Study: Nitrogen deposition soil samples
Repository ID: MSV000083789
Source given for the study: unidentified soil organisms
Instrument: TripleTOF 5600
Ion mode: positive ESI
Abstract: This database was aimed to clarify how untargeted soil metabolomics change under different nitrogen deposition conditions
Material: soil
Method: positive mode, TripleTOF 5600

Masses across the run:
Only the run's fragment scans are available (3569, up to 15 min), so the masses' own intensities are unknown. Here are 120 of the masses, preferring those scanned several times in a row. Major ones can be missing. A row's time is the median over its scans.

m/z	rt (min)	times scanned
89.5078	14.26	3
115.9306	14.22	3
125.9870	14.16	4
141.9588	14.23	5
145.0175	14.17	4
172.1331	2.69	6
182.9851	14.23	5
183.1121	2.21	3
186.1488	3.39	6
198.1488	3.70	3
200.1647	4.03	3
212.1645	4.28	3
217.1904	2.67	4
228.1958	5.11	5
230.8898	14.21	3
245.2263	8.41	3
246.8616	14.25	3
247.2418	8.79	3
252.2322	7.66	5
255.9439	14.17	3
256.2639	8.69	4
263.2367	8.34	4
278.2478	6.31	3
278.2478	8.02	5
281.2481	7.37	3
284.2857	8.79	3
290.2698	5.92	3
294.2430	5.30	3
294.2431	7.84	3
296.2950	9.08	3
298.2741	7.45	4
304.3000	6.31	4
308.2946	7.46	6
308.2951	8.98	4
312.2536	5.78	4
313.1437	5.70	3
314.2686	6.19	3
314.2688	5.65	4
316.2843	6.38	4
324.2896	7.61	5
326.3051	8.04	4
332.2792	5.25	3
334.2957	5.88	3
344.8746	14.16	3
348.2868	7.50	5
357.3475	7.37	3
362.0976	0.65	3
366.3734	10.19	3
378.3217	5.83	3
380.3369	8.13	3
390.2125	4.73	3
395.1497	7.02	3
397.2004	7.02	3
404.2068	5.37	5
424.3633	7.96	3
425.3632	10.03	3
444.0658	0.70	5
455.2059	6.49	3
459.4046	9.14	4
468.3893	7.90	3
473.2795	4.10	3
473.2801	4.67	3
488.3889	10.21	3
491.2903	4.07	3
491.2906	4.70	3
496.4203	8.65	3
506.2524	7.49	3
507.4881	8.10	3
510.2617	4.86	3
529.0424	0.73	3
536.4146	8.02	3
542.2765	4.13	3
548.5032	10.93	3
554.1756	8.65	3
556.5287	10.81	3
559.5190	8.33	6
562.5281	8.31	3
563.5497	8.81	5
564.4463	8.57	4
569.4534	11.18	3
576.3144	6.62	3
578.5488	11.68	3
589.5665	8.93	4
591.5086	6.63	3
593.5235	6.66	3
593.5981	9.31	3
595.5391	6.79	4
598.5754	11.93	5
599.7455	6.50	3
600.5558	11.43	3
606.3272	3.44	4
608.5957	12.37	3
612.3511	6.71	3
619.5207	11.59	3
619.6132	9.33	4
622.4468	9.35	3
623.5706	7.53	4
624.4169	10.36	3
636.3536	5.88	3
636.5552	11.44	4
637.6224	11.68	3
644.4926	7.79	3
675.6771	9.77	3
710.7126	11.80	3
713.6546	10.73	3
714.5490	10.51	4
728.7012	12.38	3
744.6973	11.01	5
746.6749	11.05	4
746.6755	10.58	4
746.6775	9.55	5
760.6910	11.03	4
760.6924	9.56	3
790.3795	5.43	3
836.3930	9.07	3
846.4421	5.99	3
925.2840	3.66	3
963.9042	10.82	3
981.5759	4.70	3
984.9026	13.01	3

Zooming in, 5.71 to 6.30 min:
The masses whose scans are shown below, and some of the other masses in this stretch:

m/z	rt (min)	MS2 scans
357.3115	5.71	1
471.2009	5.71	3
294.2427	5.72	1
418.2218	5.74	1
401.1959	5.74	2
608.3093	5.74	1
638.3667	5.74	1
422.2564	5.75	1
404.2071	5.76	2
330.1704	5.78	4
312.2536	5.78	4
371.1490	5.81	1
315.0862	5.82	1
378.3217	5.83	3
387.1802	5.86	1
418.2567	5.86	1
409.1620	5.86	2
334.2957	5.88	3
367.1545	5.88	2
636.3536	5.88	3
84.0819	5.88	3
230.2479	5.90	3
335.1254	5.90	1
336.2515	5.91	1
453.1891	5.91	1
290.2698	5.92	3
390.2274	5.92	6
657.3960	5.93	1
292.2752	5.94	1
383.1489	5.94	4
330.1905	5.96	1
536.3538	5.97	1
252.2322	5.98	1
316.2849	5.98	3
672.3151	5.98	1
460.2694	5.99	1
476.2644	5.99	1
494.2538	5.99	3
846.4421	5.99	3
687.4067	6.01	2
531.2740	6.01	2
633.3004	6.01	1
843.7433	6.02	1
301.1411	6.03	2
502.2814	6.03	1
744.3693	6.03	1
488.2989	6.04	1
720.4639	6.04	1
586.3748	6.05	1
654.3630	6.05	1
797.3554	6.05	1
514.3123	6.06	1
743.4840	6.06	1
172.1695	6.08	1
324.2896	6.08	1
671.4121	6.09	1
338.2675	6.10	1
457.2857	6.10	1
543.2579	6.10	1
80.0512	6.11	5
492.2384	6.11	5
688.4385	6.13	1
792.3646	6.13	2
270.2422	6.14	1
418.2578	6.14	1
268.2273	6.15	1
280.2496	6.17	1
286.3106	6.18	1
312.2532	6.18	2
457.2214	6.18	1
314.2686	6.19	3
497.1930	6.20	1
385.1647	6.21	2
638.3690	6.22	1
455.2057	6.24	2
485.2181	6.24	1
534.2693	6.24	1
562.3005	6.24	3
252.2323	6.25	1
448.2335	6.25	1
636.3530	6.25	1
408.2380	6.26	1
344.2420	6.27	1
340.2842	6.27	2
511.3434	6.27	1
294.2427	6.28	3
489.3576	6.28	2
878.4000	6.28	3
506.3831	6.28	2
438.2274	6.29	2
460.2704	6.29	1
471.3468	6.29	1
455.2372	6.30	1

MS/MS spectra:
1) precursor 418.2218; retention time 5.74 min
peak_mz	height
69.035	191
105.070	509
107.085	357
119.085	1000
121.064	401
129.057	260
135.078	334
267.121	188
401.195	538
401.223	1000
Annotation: Composition C23H32NO6+; not identified further. (p = 0.96).
Annotated peaks: 105.070 C8H9+; 107.085 C8H11+; 119.085 C9H11+; 121.064 C8H9O+; 267.121 C14H19O5+; 401.195 C23H29O6+

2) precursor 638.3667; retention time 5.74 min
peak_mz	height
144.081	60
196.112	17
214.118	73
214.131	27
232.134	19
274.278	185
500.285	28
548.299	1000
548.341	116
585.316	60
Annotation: Candidate ion formulas, none certain: C30H57NO11P+ 0.25. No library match.

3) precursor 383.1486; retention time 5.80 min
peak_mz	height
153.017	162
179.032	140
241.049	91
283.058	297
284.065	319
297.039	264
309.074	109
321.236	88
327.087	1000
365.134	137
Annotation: C22H23O6+; most likely C22H22O6 as [M+H]+. No structure assigned. (p = 0.85).
Annotated peaks: 153.017 C7H5O4+; 179.032 C9H7O4+; 241.049 C14H9O4+; 283.058 C16H11O5+; 297.039 C16H9O6+; 309.074 C18H13O5+; 327.087 C18H15O6+
Structure candidates for C22H22O6 [M+H]+, most likely first: COc1c(O)cc(-c2coc3cc(O)cc(OC)c3c2=O)cc1CC=C(C)C (9%); Piscerythrinetin, COc1cc(-c2coc3cc(O)cc(O)c3c2=O)cc(CC=C(C)C)c1OC (5%); something else (86%)

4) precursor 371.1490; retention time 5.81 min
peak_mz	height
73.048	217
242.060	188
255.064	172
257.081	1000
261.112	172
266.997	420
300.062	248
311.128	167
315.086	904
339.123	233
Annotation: C21H23O6+; most likely C21H22O6 as [M+H]+. No structure assigned. (p = 0.72).
Annotated peaks: 255.064 C15H11O4+; 257.081 C15H13O4+; 261.112 C15H17O4+; 311.128 C19H19O4+; 315.086 C17H15O6+; 339.123 C20H19O5+

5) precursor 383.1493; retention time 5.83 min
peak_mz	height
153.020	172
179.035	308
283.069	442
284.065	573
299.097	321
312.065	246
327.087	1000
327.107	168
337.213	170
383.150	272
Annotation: C22H23O6+; most likely C22H22O6 as [M+H]+. No structure assigned. (p = 0.82).
Annotated peaks: 179.035 C9H7O4+; 327.087 C18H15O6+; 383.150 C22H23O6+ precursor
Structure candidates for C22H22O6 [M+H]+, most likely first: COc1c(O)cc(-c2coc3cc(O)cc(OC)c3c2=O)cc1CC=C(C)C (7%); Piscerythrinetin, COc1cc(-c2coc3cc(O)cc(O)c3c2=O)cc(CC=C(C)C)c1OC (4%); something else (89%)

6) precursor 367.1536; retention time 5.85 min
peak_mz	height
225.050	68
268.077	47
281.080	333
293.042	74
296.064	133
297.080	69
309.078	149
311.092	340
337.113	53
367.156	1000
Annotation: Best ion formula, uncertain: C22H23O5+. A better scan would help confirm this. (p = 0.69).
Annotated peaks: 281.080 C17H13O4+; 309.078 C18H13O5+; 311.092 C18H15O5+; 367.156 C22H23O5+ precursor
Structure candidates for C22H22O5 [M+H]+, most likely first: COc1c(-c2ccc(C)cc2)oc2cc(O)c(CC=C(C)C)c(O)c2c1=O (9%); COc1cc2occ(-c3ccc(O)cc3)c(=O)c2c(OC)c1CC=C(C)C (6%); COc1cc2c(=O)c(-c3ccc(O)cc3)coc2c(OC)c1CC=C(C)C (4%); something else (81%)

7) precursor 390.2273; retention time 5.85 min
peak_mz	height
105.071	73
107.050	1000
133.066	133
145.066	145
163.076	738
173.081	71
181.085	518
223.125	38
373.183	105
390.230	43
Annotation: C22H32NO5+; most likely C22H28O5 as [M+NH4]+. No structure assigned. (p = 0.88). Class: Benzene and substituted derivatives.
Annotated peaks: 105.071 C8H9+; 107.050 C7H7O+; 133.066 C9H9O+; 145.066 C10H9O+; 163.076 C10H11O2+; 173.081 C8H13O4+; 181.085 C10H13O3+; 390.230 C22H32NO5+ precursor
Structure candidates for C22H28O5 [M+NH4]+, most likely first: CC(C)OCC(O)COc1ccc(Cc2ccc(OCC3CO3)cc2)cc1 (in silico) (16%); something else (84%)

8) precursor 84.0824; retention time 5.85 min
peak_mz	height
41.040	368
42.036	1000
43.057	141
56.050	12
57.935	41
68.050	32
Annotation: Neutral losses: C3H6 to 42.036. Low-mass fragments fit 41.040 C3H5+. Formula: undetermined. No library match.

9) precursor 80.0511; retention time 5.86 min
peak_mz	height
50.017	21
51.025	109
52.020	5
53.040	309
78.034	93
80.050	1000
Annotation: Composition C5H6N+; not identified further.

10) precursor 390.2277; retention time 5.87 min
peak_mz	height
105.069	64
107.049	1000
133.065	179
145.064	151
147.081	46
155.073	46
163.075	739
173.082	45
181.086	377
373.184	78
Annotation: C22H32NO5+; most likely C22H28O5 as [M+NH4]+. No structure assigned. (p = 0.89). Class: Benzene and substituted derivatives.
Annotated peaks: 105.069 C8H9+; 107.049 C7H7O+; 133.065 C9H9O+; 145.064 C10H9O+; 147.081 C10H11O+; 163.075 C10H11O2+; 173.082 C8H13O4+; 181.086 C10H13O3+
Structure candidates for C22H28O5 [M+NH4]+, most likely first: CC(C)OCC(O)COc1ccc(Cc2ccc(OCC3CO3)cc2)cc1 (in silico) (16%); something else (84%)

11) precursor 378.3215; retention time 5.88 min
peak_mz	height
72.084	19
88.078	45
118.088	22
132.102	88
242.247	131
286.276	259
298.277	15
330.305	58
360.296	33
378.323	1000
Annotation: C20H44NO5+; most likely C20H44NO5 as [M]+. No structure assigned. (p = 0.79).
Annotated peaks: 132.102 C6H14NO2+; 242.247 C15H32NO+; 286.276 C17H36NO2+; 298.277 C18H36NO2+; 378.323 C20H44NO5+ precursor
Structure candidates for C20H44NO5 [M]+, most likely first: CCCCCCCCCCCC[N+](CCO)(CC(O)CO)CC(O)CO (in silico) (16%); something else (84%)

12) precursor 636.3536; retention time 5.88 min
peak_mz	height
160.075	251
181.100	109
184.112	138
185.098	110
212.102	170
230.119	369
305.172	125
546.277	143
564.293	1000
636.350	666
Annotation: Candidate ion formulas, none certain: C37H50NO8+ 0.15. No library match.

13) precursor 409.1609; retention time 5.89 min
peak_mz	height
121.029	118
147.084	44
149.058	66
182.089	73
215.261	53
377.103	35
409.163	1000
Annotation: Composition C22H26NaO6+; not identified further. This ion alone may not settle the call.

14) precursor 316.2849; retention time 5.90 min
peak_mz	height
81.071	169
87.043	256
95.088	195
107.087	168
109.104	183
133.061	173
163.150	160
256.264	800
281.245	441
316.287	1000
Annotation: Best ion formula, uncertain: C18H38NO3+. (p = 0.84).
Annotated peaks: 81.071 C6H9+; 87.043 C4H7O2+; 256.264 C16H34NO+; 281.245 C18H33O2+; 316.287 C18H38NO3+ precursor

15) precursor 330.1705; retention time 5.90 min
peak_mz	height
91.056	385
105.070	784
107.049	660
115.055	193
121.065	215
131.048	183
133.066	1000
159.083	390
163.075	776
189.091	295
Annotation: [M+NH4]+ of C19H20O4; a weak lead is c1cc(OCC2CO2)ccc1Cc1ccc(OCC2CO2)cc1 or something close to it. (p = 0.56). Class: Benzene and substituted derivatives.
Annotated peaks: 91.056 C7H7+; 105.070 C8H9+; 107.049 C7H7O+; 115.055 C9H7+; 121.065 C8H9O+; 131.048 C9H7O+; 133.066 C9H9O+; 163.075 C10H11O2+; 189.091 C12H13O2+
Structure candidates for C19H20O4 [M+NH4]+, most likely first: c1cc(OCC2CO2)ccc1Cc1ccc(OCC2CO2)cc1 (30%); c1ccc(OCC2CO2)c(Cc2ccccc2OCC2CO2)c1 (12%); c1ccc(OCC2CO2)c(Cc2ccc(OCC3CO3)cc2)c1 (7%); something else (51%)

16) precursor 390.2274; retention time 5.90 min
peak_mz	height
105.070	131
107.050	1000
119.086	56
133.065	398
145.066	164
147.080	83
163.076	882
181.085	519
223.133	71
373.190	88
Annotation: C22H32NO5+; most likely C22H28O5 as [M+NH4]+. No structure assigned. (p = 0.88). Class: Benzene and substituted derivatives.
Annotated peaks: 105.070 C8H9+; 107.050 C7H7O+; 119.086 C9H11+; 133.065 C9H9O+; 145.066 C10H9O+; 147.080 C10H11O+; 163.076 C10H11O2+; 181.085 C10H13O3+; 223.133 C13H19O3+
Structure candidates for C22H28O5 [M+NH4]+, most likely first: CC(C)OCC(O)COc1ccc(Cc2ccc(OCC3CO3)cc2)cc1 (in silico) (16%); something else (84%)

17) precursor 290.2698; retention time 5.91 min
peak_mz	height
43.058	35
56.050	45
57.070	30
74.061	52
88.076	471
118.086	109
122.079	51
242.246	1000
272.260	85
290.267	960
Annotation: Best ion formula, uncertain: C16H36NO3+. (p = 0.50).
Annotated peaks: 56.050 C3H6N+; 74.061 C3H8NO+; 88.076 C4H10NO+; 118.086 C5H12NO2+; 122.079 C4H12NO3+; 242.246 C15H32NO+; 272.260 C16H34NO2+; 290.267 C16H36NO3+ precursor
Structure candidates for C16H36NO3 [M]+, most likely first: dodecyl-hydroxy-bis(2-hydroxyethyl)azanium, CCCCCCCCCCCC[N+](O)(CCO)CCO (43%); something else (57%)

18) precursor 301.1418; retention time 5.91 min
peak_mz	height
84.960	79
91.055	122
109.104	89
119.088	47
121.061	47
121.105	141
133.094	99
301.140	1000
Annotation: Composition C16H22NaO4+; not identified further. A better scan would help confirm this.

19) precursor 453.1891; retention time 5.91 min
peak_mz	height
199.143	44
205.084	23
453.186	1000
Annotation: Best ion formula, uncertain: C26H29O7+. This ion alone may not settle the call.

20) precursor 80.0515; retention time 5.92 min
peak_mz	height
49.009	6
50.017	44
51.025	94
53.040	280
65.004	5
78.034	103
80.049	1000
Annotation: Composition C5H6N+; not identified further.

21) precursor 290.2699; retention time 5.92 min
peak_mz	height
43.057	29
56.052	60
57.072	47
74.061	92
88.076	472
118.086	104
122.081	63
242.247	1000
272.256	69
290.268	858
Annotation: C16H36NO3+; most likely C16H35NO3 as [M+H]+. No structure assigned. (p = 0.84). Class: Organonitrogen compounds. A better scan would help confirm this.
Annotated peaks: 74.061 C3H8NO+; 88.076 C4H10NO+; 118.086 C5H12NO2+; 122.081 C4H12NO3+; 242.247 C15H32NO+; 272.256 C16H34NO2+; 290.268 C16H36NO3+ precursor
Structure candidates for C16H35NO3 [M+H]+, most likely first: N,N-bis(2-hydroxyethyl)dodecan-1-amine oxide, CCCCCCCCCCCC[N+]([O-])(CCO)CCO (44%); something else (56%)

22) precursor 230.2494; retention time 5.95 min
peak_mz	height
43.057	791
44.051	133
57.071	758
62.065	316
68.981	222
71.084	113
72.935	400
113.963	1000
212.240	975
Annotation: Best ion formula, uncertain: C14H32NO+.

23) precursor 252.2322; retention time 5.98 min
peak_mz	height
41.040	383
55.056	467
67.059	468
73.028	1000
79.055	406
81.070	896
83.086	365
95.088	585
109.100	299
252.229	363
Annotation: Best ion formula, uncertain: C16H30NO+. This ion alone may not settle the call. Some main peaks are unassigned, so the spectrum may be mixed.

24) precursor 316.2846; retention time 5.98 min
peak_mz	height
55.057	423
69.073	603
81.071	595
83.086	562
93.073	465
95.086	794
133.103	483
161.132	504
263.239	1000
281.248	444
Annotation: C18H38NO3+; most likely C18H37NO3 as [M+H]+. No structure assigned. (p = 0.79). Class: Fatty Acyls.
Annotated peaks: 81.071 C6H9+; 83.086 C6H11+; 95.086 C7H11+; 161.132 C12H17+; 263.239 C18H31O+; 281.248 C18H33O2+

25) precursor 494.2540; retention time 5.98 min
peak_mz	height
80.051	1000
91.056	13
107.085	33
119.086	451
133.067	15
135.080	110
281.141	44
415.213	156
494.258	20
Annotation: Low-mass fragments fit 119.086 C9H11+, 80.051 C5H6N+. Candidate ion formulas, none certain: C26H40NO6S+ 0.22. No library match.

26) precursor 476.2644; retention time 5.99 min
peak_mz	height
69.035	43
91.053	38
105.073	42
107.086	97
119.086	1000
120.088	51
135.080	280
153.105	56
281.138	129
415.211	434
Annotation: Candidate ion formulas, none certain: C26H38NO7+ 0.63. If C26H38NO7+: assigned product ions: 415.211 C24H31O6+, 281.138 C15H21O5+, 135.080 C9H11O+, 119.086 C9H11+, 107.086 C8H11+, 69.035 C4H5O+. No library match.

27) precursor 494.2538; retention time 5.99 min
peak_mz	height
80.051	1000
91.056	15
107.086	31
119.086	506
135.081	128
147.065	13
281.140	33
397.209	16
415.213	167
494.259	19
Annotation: Candidate ion formulas, none certain: C29H36NO6+ 0.53; C26H40NO6S+ 0.13. If C29H36NO6+: assigned product ions: 415.213 C24H31O6+, 135.081 C9H11O+, 119.086 C9H11+, 80.051 C5H6N+. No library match.

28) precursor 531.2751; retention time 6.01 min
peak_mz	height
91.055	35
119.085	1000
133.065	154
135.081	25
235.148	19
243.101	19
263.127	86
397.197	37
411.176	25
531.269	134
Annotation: Candidate ion formulas, none certain: C33H39O6+ 0.27. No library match.

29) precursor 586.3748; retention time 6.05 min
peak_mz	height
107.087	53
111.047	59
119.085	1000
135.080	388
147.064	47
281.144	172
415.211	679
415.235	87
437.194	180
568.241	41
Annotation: Low-mass fragments fit 107.087 C8H11+. Candidate ion formulas, none certain: C34H52NO7+ 0.21. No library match.

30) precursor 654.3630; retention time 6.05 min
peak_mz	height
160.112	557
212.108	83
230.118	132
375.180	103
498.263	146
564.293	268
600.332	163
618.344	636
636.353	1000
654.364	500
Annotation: Neutral losses: H2O to 636.353, 2 H2O to 618.344, 3 H2O to 600.332. Candidate ion formulas, none certain: C37H52NO9+ 0.54; C30H57NO12P+ 0.23; C35H53NNaO9+ 0.20. The first would be C37H51NO9 as [M+H]+. If C37H52NO9+: peaks explained: 636.353 C37H50NO8+, 618.344 C37H48NO7+, 600.332 C37H46NO6+, 564.293 C33H42NO7+, 375.180 C21H27O6+, 230.118 C14H16NO2+, 212.108 C14H14NO+, 160.112 C11H14N+. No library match.

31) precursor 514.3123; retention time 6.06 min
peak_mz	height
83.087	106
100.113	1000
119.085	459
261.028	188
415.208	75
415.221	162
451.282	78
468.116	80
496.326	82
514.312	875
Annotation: Best ion formula, uncertain: C30H44NO6+. (p = 0.81).
Annotated peaks: 83.087 C6H11+; 100.113 C6H14N+; 119.085 C9H11+; 415.208 C24H31O6+; 451.282 C29H39O4+; 514.312 C30H44NO6+ precursor

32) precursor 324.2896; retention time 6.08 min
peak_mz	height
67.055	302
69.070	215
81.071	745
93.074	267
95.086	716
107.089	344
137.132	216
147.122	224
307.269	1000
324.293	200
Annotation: Composition C20H38NO2+; not identified further. A better scan would help confirm this. (p = 0.90).
Annotated peaks: 67.055 C5H7+; 69.070 C5H9+; 81.071 C6H9+; 95.086 C7H11+; 137.132 C10H17+

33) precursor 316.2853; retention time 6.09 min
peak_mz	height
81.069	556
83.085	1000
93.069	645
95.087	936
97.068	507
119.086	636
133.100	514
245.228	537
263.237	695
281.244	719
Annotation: C18H38NO3+; most likely C18H37NO3 as [M+H]+. No structure assigned. (p = 0.78). Class: Fatty Acyls.
Annotated peaks: 81.069 C6H9+; 83.085 C6H11+; 93.069 C7H9+; 95.087 C7H11+; 119.086 C9H11+; 133.100 C10H13+; 245.228 C18H29+; 263.237 C18H31O+; 281.244 C18H33O2+

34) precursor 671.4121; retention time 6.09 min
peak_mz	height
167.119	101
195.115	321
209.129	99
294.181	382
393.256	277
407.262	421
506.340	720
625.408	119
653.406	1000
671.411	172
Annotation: C35H55N6O7+; most likely C35H54N6O7 as [M+H]+. No structure assigned. (p = 0.73).
Annotated peaks: 167.119 C9H15N2O+; 209.129 C11H17N2O2+; 294.181 C15H24N3O3+; 506.340 C31H44N3O3+; 625.408 C34H53N6O5+; 653.406 C35H53N6O6+; 671.411 C35H55N6O7+ precursor

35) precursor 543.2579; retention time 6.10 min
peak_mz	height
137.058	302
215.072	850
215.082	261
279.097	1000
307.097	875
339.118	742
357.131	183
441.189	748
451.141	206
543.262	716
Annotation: Best ion formula, uncertain: C30H39O9+. A better scan would help confirm this. (p = 0.82).
Annotated peaks: 137.058 C8H9O2+; 215.072 C13H11O3+; 307.097 C19H15O4+; 357.131 C20H21O6+; 441.189 C25H29O7+; 543.262 C30H39O9+ precursor

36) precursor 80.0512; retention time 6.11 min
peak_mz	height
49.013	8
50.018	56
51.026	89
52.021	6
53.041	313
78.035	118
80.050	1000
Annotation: Composition C5H6N+; not identified further.

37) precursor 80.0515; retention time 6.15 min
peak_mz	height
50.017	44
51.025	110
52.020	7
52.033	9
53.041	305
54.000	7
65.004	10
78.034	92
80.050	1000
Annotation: Composition C5H6N+; not identified further.

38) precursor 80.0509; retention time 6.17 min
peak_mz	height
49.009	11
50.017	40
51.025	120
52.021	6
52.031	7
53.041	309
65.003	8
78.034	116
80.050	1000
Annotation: Composition C5H6N+; not identified further.

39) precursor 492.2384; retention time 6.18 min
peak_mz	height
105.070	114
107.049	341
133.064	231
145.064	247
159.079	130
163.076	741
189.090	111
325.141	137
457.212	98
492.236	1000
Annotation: C29H34NO6+; most likely C29H30O6 as [M+NH4]+. No structure assigned. (p = 0.95).
Annotated peaks: 105.070 C8H9+; 107.049 C7H7O+; 133.064 C9H9O+; 145.064 C10H9O+; 159.079 C11H11O+; 163.076 C10H11O2+; 189.090 C12H13O2+; 325.141 C20H21O4+; 492.236 C29H34NO6+ precursor
Structure candidates for C29H30O6 [M+NH4]+, most likely first: c1ccc(OCC2CO2)c(Cc2cccc(Cc3ccccc3OCC3CO3)c2OCC2CO2)c1 (9%); CC(c1ccc(OCC2CO2)cc1)(c1ccc(OCC2CO2)cc1)c1ccc(OCC2CO2)cc1 (6%); c1cc(OCC2CO2)ccc1Cc1ccc(Cc2ccc(OCC3CO3)cc2)c(OCC2CO2)c1 (4%); something else (81%)

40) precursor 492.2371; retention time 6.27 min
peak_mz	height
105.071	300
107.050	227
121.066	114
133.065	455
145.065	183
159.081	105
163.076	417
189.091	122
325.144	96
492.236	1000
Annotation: C29H34NO6+; most likely C29H30O6 as [M+NH4]+. No structure assigned. (p = 0.95).
Annotated peaks: 105.071 C8H9+; 107.050 C7H7O+; 121.066 C8H9O+; 133.065 C9H9O+; 145.065 C10H9O+; 159.081 C11H11O+; 163.076 C10H11O2+; 189.091 C12H13O2+; 325.144 C20H21O4+; 492.236 C29H34NO6+ precursor
Structure candidates for C29H30O6 [M+NH4]+, most likely first: c1ccc(OCC2CO2)c(Cc2cccc(Cc3ccccc3OCC3CO3)c2OCC2CO2)c1 (9%); CC(c1ccc(OCC2CO2)cc1)(c1ccc(OCC2CO2)cc1)c1ccc(OCC2CO2)cc1 (6%); c1cc(OCC2CO2)ccc1Cc1ccc(Cc2ccc(OCC3CO3)cc2)c(OCC2CO2)c1 (4%); something else (81%)

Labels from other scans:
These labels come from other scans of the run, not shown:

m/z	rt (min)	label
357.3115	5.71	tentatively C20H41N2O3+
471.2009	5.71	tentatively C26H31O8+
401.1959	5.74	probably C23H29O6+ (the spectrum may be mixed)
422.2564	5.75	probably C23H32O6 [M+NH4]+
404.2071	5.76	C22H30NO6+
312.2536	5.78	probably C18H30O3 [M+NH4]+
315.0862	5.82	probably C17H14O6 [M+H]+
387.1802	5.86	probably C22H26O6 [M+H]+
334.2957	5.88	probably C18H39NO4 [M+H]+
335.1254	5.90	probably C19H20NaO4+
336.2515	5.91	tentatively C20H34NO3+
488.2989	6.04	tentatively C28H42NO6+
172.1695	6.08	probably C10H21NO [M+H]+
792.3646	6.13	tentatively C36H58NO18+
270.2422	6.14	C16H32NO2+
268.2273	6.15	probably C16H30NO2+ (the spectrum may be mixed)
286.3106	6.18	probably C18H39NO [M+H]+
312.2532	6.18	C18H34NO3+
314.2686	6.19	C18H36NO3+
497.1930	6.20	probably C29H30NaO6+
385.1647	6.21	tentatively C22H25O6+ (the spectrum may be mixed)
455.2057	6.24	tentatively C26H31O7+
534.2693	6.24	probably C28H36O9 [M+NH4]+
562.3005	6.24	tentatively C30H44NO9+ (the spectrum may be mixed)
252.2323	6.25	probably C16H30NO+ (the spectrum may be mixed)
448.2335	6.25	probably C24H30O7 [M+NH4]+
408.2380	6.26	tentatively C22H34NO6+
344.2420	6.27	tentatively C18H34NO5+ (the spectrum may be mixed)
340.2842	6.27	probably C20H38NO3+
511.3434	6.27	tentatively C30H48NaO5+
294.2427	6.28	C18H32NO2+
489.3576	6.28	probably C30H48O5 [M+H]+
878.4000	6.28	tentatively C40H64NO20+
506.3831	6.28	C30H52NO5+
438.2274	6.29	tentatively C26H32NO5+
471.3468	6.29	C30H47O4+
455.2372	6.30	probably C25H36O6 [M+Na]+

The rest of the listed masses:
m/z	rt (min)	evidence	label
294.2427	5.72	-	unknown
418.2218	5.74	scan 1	C23H32NO6+
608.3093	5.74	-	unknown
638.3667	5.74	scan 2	unknown
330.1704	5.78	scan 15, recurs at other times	tentatively c1cc(OCC2CO2)ccc1Cc1ccc(OCC2CO2)cc1 or an isomer, C19H20O4 [M+NH4]+, usually a lab contaminant (perhaps background, or a peak's tail)
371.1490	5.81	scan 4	probably C21H22O6 [M+H]+
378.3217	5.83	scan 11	probably C20H44NO5 [M]+
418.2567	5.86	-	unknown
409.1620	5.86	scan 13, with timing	probably [M+Na]+ of the molecule that gives 387.1802 (C22H26O6)
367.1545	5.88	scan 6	tentatively C22H23O5+
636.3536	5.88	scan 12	unknown
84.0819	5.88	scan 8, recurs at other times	unknown (perhaps background, or a peak's tail)
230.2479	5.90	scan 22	tentatively C14H32NO+
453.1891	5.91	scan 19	tentatively C26H29O7+
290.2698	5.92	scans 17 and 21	probably C16H35NO3 [M+H]+
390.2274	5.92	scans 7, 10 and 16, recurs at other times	probably C22H28O5 [M+NH4]+ (perhaps background, or a peak's tail)
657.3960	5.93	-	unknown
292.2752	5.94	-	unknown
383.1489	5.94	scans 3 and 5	probably C22H22O6 [M+H]+
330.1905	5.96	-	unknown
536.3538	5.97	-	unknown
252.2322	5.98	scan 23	tentatively C16H30NO+ (the spectrum may be mixed)
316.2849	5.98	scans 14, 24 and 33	probably C18H37NO3 [M+H]+
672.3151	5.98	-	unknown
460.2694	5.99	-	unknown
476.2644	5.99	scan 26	unknown
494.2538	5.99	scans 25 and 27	unknown
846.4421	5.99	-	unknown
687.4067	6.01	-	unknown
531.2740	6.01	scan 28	unknown
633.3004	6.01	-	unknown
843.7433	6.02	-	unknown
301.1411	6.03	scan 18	probably C16H22NaO4+
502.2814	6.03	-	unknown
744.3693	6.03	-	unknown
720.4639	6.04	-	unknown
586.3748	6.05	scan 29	unknown
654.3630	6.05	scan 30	unknown
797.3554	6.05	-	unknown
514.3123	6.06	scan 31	tentatively C30H44NO6+
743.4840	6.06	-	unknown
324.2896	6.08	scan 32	probably C20H38NO2+
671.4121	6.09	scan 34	probably C35H54N6O7 [M+H]+
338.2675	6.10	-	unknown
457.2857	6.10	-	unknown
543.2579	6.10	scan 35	tentatively C30H39O9+
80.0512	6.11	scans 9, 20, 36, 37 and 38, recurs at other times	probably C5H6N+ (perhaps background, or a peak's tail)
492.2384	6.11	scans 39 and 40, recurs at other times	probably C29H30O6 [M+NH4]+ (perhaps background, or a peak's tail)
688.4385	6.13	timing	probably [M+NH4]+ of the molecule that gives 671.4121 (C35H54N6O7)
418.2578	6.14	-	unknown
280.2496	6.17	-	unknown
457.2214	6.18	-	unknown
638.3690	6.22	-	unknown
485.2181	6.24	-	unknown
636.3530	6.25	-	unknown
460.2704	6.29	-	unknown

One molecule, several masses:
- At 5.86 min, 2 masses probably come from one molecule, C22H26O6: 387.1802 [M+H]+ and 409.1620 [M+Na]+.
- At 6.09 min, 2 masses probably come from one molecule, C35H54N6O7: 671.4121 [M+H]+ and 688.4385 [M+NH4]+.